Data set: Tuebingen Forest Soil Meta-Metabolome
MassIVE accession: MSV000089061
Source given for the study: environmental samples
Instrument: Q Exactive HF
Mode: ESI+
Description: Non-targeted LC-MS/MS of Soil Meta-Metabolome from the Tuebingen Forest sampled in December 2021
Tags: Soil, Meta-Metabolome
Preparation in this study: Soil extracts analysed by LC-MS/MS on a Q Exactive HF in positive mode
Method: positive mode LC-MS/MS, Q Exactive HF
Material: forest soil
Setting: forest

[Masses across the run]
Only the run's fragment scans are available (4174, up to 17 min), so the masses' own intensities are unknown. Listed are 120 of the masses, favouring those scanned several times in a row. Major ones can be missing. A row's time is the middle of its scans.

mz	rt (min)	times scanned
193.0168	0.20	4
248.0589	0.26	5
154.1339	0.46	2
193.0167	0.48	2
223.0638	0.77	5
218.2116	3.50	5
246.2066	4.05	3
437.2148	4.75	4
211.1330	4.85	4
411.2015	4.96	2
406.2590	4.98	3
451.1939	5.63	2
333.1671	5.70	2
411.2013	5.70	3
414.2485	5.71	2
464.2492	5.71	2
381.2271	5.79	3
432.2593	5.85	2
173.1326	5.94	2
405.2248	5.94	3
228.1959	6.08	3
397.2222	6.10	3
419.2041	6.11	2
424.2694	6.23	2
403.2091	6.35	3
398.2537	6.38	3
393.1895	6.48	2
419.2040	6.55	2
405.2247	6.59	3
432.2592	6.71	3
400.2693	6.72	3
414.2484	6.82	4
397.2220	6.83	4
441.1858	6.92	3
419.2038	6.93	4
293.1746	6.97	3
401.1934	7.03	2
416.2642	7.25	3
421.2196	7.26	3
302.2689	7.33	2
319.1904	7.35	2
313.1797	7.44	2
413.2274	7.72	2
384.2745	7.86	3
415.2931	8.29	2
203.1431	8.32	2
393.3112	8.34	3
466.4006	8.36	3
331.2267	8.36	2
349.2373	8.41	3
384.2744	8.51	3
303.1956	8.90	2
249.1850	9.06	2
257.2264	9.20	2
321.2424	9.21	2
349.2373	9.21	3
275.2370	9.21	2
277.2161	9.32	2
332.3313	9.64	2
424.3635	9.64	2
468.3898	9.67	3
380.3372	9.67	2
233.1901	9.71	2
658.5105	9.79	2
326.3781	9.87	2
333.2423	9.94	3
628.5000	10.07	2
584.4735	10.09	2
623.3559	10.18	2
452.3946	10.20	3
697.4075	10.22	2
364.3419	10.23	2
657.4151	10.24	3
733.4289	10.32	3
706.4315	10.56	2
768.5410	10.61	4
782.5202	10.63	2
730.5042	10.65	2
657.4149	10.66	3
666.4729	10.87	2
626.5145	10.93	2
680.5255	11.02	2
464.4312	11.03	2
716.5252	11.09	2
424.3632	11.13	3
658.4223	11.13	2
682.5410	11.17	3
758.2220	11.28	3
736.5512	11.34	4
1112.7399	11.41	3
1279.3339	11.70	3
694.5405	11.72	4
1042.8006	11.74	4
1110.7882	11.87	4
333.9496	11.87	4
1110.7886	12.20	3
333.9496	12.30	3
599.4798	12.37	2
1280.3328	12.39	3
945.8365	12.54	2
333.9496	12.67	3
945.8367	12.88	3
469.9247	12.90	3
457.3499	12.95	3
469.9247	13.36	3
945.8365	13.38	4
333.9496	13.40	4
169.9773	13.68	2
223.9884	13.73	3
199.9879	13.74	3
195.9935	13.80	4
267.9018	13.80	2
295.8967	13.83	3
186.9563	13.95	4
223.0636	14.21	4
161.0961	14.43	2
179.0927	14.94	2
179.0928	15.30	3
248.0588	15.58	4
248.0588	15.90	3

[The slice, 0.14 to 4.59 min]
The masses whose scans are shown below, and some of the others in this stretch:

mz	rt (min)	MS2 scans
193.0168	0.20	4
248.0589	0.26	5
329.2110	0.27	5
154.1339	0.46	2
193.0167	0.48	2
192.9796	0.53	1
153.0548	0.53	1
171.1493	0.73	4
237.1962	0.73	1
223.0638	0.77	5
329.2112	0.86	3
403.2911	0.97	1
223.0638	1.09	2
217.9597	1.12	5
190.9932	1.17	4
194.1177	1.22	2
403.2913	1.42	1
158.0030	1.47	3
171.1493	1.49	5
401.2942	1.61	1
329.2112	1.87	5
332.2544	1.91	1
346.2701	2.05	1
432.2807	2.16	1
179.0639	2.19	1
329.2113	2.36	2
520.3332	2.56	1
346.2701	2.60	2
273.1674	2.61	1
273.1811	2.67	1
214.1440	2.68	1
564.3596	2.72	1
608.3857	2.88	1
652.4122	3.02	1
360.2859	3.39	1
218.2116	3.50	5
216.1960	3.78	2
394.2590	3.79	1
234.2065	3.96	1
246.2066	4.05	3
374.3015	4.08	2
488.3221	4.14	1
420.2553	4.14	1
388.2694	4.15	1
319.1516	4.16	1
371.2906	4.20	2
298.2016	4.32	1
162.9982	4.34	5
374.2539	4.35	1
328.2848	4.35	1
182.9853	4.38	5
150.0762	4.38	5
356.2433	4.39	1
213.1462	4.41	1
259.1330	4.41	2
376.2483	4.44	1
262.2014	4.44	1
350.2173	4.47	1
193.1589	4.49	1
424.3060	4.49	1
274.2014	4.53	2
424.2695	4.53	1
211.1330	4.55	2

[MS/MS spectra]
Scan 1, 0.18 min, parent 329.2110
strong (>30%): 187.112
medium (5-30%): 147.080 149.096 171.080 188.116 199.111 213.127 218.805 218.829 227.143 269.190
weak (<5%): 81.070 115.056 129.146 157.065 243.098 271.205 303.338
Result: [M+H]+ of C21H28O3; a weak lead is methyl 7-oxodehydroabietate, COC(=O)C1(C)CCCC2(C)c3ccc(C(C)C)cc3C(=O)CC12 or something close to it. Likely class: Prenol lipids.
Possible structures for C21H28O3 [M+H]+ (probability):
- methyl 7-oxodehydroabietate, COC(=O)C1(C)CCCC2(C)c3ccc(C(C)C)cc3C(=O)CC12, p=0.30
- COC(=O)C1(C)CCCC2(C)c3cc(O)c(C(C)C)cc3C=CC12, p=0.10
- C=C(C)c1cc(O)cc2c1CCC1C(C)(C(=O)OC)CCCC21C, p=0.08
- none of these, p=0.52
Annotated peaks:
- 147.080 C10H11O+
- 149.096 C10H13O+
- 171.080 C12H11O+
- 187.112 C13H15O+
- 199.111 C14H15O+
- 213.127 C15H17O+
- 227.143 C16H19O+
- 269.190 C19H25O+ (C2H4O2 lost)

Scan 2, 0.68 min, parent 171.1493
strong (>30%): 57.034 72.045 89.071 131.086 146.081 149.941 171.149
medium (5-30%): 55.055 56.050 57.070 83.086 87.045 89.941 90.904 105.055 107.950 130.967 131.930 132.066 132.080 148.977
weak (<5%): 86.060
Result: Likely formula C9H18N2O ([M+H]+, ion C9H19N2O+).
Annotated peaks:
- 55.055 C4H7+
- 56.050 C3H6N+
- 57.034 C3H5O+
- 57.070 C4H9+
- 72.045 C3H6NO+ (C6H13N lost)
- 83.086 C6H11+ (C3H8N2O lost)
- 86.060 C4H8NO+ (C5H11N lost)
- 89.071 C3H9N2O+ (C6H10 lost)
- 171.149 C9H19N2O+ precursor

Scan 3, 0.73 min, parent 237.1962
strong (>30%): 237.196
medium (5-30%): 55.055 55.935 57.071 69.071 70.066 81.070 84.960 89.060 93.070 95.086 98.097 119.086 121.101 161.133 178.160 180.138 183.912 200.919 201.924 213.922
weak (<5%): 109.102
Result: Likely formula C14H24N2O ([M+H]+, ion C14H25N2O+). This scan alone may not settle the call.
Annotated peaks:
- 55.055 C4H7+
- 57.071 C4H9+
- 69.071 C5H9+
- 70.066 C4H8N+
- 81.070 C6H9+
- 93.070 C7H9+
- 95.086 C7H11+
- 98.097 C6H12N+
- 109.102 C8H13+
- 119.086 C9H11+
- 161.133 C12H17+ (C2H8N2O lost)
- 178.160 C12H20N+ (C2H5NO lost)
- 180.138 C11H18NO+ (C3H7N lost)
- 237.196 C14H25N2O+ precursor

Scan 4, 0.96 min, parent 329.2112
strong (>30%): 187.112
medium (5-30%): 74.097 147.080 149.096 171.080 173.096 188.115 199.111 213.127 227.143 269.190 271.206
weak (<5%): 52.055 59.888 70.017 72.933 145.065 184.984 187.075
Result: [M+H]+ of C21H28O3; a weak lead is methyl 7-oxodehydroabietate, COC(=O)C1(C)CCCC2(C)c3ccc(C(C)C)cc3C(=O)CC12 or something close to it.
Possible structures for C21H28O3 [M+H]+ (probability):
- methyl 7-oxodehydroabietate, COC(=O)C1(C)CCCC2(C)c3ccc(C(C)C)cc3C(=O)CC12, p=0.30
- COC(=O)C1(C)CCCC2(C)c3cc(O)c(C(C)C)cc3C=CC12, p=0.10
- C=C(C)c1cc(O)cc2c1CCC1C(C)(C(=O)OC)CCCC21C, p=0.08
- none of these, p=0.52
Annotated peaks:
- 147.080 C10H11O+
- 149.096 C10H13O+
- 171.080 C12H11O+
- 173.096 C12H13O+
- 187.075 C12H11O2+
- 187.112 C13H15O+
- 199.111 C14H15O+
- 213.127 C15H17O+
- 227.143 C16H19O+
- 269.190 C19H25O+ (C2H4O2 lost)
- 271.206 C19H27O+ (C2H2O2 lost)

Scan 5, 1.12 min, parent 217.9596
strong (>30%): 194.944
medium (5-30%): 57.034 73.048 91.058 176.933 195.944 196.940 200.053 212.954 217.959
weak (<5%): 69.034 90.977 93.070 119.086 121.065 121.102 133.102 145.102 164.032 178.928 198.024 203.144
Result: Reads as inorganic or metal-containing ion. This scan alone may not settle the call.

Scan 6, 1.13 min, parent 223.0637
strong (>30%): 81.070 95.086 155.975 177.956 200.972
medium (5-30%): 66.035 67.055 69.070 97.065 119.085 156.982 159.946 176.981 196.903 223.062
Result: Reads as inorganic or metal-containing ion. This scan alone may not settle the call.

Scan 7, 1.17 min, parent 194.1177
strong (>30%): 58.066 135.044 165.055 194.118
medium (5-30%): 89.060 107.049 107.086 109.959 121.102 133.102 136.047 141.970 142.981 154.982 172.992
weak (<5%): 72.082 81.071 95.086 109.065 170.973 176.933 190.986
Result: Likely formula C11H15NO2 ([M+H]+, ion C11H16NO2+).
Annotated peaks:
- 58.066 C3H8N+
- 72.082 C4H10N+
- 81.071 C6H9+
- 95.086 C7H11+ (C4H5NO2 lost)
- 107.049 C7H7O+ (C4H9NO lost)
- 107.086 C8H11+ (C3H5NO2 lost)
- 109.065 C7H9O+ (C4H7NO lost)
- 135.044 C8H7O2+ (C3H9N lost)
- 194.118 C11H16NO2+ precursor

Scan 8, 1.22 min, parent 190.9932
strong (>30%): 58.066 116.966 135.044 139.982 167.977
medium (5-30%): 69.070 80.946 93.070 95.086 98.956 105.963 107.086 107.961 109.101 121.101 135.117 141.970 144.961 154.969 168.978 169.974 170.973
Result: Reads as inorganic or metal-containing ion.

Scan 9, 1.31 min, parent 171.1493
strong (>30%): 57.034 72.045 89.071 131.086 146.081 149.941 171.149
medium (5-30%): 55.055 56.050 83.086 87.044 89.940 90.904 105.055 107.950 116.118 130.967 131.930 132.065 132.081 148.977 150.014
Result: Likely formula C9H18N2O ([M+H]+, ion C9H19N2O+).
Annotated peaks:
- 55.055 C4H7+
- 56.050 C3H6N+
- 57.034 C3H5O+
- 72.045 C3H6NO+ (C6H13N lost)
- 83.086 C6H11+ (C3H8N2O lost)
- 89.071 C3H9N2O+ (C6H10 lost)
- 171.149 C9H19N2O+ precursor

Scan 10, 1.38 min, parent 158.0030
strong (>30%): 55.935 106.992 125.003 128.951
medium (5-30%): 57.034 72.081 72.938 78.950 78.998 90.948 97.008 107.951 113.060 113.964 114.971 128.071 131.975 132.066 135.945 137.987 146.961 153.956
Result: Unassigned.

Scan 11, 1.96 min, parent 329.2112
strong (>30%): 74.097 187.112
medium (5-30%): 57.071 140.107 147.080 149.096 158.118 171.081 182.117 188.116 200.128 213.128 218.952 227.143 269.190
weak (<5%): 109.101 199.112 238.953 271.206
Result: Ion formula probably C21H29O3+. The call may need more than this one scan. Much of the strong signal is not assigned to this ion.

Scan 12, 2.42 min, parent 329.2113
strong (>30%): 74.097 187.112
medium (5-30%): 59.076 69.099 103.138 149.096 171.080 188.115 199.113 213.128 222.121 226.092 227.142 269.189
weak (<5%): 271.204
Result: Ion formula probably C21H29O3+. Another ion of the same compound would help confirm this.
Annotated peaks:
- 149.096 C10H13O+
- 171.080 C12H11O+
- 187.112 C13H15O+
- 199.113 C14H15O+
- 213.128 C15H17O+

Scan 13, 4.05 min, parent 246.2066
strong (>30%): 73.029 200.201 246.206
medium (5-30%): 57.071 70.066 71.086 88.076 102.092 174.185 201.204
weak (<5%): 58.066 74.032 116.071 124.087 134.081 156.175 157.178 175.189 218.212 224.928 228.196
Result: Ion formula probably C13H28NO3+.
Annotated peaks:
- 57.071 C4H9+
- 70.066 C4H8N+
- 71.086 C5H11+
- 73.029 C3H5O2+
- 88.076 C4H10NO+
- 102.092 C5H12NO+
- 134.081 C5H12NO3+
- 156.175 C10H22N+ (C3H6O3 lost)
- 174.185 C10H24NO+ (C3H4O2 lost)
- 200.201 C12H26NO+ (CH2O2 lost)
- 228.196 C13H26NO2+ (H2O lost)
- 246.206 C13H28NO3+ precursor

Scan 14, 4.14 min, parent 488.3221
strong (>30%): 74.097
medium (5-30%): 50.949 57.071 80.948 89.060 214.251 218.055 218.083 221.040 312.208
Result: Low-mass fragments fit 89.060 C4H9O2+, 74.097 C4H12N+.

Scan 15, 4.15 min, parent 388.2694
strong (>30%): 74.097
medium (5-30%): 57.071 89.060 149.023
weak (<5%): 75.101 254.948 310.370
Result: Ion formula probably C20H38NO6+.
Annotated peaks:
- 57.071 C4H9+
- 74.097 C4H12N+
- 89.060 C4H9O2+
- 149.023 C8H5O3+

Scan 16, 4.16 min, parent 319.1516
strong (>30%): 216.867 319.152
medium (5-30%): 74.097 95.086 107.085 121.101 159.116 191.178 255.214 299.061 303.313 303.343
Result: Ion formula C16H24NaO5+; adduct and structure open. Another ion of the same compound would help confirm this.

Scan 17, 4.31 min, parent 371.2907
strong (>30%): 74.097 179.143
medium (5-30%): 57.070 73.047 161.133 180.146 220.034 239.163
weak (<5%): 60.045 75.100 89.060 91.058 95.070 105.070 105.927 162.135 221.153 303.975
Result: Ion formula probably C20H39N2O4+. Another ion of the same compound would help confirm this.
Annotated peaks:
- 57.070 C4H9+
- 74.097 C4H12N+
- 161.133 C12H17+
- 179.143 C12H19O+

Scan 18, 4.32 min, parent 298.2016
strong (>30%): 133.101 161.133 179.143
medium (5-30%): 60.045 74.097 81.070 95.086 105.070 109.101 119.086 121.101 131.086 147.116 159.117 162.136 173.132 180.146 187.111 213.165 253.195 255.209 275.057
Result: Likely formula C16H24O4 ([M+NH4]+, ion C16H28NO4+).
Annotated peaks:
- 81.070 C6H9+
- 95.086 C7H11+
- 105.070 C8H9+
- 109.101 C8H13+
- 119.086 C9H11+
- 131.086 C10H11+
- 147.116 C11H15+
- 159.117 C12H15+
- 161.133 C12H17+
- 173.132 C13H17+
- 179.143 C12H19O+

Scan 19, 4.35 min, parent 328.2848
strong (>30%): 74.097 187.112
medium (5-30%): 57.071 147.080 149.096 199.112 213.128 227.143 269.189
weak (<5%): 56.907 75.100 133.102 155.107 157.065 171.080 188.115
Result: Ion formula C19H38NO3+; adduct and structure open.
Annotated peaks:
- 57.071 C4H9+
- 74.097 C4H12N+
- 147.080 C10H11O+
- 149.096 C10H13O+

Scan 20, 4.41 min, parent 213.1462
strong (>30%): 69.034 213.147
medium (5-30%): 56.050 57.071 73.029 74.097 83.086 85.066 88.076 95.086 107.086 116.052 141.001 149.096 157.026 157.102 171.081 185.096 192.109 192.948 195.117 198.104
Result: Likely formula C10H22O3 ([M+Na]+, ion C10H22NaO3+). Another ion of the same compound would help confirm this.
Annotated peaks:
- 57.071 C4H9+
- 69.034 C4H5O+
- 73.029 C3H5O2+
- 83.086 C6H11+
- 85.066 C5H9O+
- 95.086 C7H11+
- 107.086 C8H11+
- 213.147 C10H22NaO3+ precursor

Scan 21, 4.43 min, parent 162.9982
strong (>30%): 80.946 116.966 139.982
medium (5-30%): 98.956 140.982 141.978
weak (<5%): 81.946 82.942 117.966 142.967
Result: Reads as inorganic or metal-containing ion.

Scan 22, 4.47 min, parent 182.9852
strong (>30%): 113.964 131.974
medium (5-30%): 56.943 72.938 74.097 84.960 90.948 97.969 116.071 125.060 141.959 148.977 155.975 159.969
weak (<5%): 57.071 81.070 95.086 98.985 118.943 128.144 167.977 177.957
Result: Reads as inorganic or metal-containing ion.

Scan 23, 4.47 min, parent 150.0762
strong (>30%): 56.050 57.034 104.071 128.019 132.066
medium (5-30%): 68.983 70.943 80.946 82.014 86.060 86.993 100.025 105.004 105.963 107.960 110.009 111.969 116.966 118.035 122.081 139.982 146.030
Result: Likely formula C5H11NO4 ([M+H]+, ion C5H12NO4+). Much of the strong signal is not assigned to this ion.

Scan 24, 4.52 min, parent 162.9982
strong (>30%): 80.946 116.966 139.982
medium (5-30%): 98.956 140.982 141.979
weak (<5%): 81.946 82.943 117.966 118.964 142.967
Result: Reads as inorganic or metal-containing ion.

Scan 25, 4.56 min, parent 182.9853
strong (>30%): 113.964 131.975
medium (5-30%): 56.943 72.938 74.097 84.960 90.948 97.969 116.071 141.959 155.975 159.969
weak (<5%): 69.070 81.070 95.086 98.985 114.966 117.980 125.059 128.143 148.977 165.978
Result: Reads as inorganic or metal-containing ion.

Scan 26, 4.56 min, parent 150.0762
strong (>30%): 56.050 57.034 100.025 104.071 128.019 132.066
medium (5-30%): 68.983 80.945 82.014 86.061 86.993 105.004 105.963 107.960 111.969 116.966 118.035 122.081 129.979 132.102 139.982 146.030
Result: Likely formula C5H11NO4 ([M+H]+, ion C5H12NO4+).

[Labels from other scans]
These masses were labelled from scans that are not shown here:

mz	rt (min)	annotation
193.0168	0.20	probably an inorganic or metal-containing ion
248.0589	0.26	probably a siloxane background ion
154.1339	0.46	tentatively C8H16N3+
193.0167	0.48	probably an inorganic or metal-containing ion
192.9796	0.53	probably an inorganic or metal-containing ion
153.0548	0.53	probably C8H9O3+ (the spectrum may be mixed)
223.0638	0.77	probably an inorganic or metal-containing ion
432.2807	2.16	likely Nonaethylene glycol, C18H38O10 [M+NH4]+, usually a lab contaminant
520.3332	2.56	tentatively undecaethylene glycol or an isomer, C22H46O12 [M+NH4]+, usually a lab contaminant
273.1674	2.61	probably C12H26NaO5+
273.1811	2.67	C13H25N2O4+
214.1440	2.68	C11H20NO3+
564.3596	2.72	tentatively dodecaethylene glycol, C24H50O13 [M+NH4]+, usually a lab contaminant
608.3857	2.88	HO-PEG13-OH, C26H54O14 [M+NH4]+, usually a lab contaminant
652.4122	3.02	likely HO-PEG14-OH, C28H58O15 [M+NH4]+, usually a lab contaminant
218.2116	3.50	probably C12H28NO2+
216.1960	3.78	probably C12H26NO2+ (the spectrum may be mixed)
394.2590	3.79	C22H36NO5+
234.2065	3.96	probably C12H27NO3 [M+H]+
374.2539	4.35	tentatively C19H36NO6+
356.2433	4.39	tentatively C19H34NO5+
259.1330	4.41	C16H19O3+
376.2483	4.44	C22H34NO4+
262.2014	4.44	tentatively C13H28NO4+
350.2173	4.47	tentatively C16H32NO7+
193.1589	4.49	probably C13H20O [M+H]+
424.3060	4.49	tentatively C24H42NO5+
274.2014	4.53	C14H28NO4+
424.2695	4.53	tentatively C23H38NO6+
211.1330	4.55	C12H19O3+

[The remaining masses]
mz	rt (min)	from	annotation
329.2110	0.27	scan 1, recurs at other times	tentatively methyl 7-oxodehydroabietate or an isomer, C21H28O3 [M+H]+ (perhaps background, or a peak's tail)
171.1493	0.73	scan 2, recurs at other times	probably C9H18N2O [M+H]+ (perhaps background, or a peak's tail)
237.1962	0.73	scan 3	probably C14H24N2O [M+H]+
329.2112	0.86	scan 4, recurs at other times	tentatively methyl 7-oxodehydroabietate or an isomer, C21H28O3 [M+H]+ (perhaps background, or a peak's tail)
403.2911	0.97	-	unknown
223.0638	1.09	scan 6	probably an inorganic or metal-containing ion
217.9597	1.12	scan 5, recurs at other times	probably an inorganic or metal-containing ion (perhaps background, or a peak's tail)
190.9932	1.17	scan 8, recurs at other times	probably an inorganic or metal-containing ion (perhaps background, or a peak's tail)
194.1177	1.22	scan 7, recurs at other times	probably C11H15NO2 [M+H]+ (perhaps background, or a peak's tail)
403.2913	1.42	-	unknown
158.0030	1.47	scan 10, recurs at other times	unknown (perhaps background, or a peak's tail)
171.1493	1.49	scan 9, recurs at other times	probably C9H18N2O [M+H]+ (perhaps background, or a peak's tail)
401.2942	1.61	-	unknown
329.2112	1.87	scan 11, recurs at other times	tentatively C21H29O3+ (the spectrum may be mixed) (perhaps background, or a peak's tail)
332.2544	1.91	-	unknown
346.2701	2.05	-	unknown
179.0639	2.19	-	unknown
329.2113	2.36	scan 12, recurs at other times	tentatively C21H29O3+ (perhaps background, or a peak's tail)
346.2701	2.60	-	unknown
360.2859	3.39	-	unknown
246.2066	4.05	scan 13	tentatively C13H28NO3+
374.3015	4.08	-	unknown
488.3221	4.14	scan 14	unknown
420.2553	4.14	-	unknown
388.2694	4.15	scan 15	tentatively C20H38NO6+
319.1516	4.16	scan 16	probably C16H24NaO5+
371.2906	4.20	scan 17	tentatively C20H39N2O4+
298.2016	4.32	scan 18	probably C16H24O4 [M+NH4]+
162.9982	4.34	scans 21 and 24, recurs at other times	probably an inorganic or metal-containing ion (perhaps background, or a peak's tail)
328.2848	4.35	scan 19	C19H38NO3+
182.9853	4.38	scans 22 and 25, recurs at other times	probably an inorganic or metal-containing ion (perhaps background, or a peak's tail)
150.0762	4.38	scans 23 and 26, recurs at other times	probably C5H11NO4 [M+H]+ (the spectrum may be mixed) (perhaps background, or a peak's tail)
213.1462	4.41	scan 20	probably C10H22O3 [M+Na]+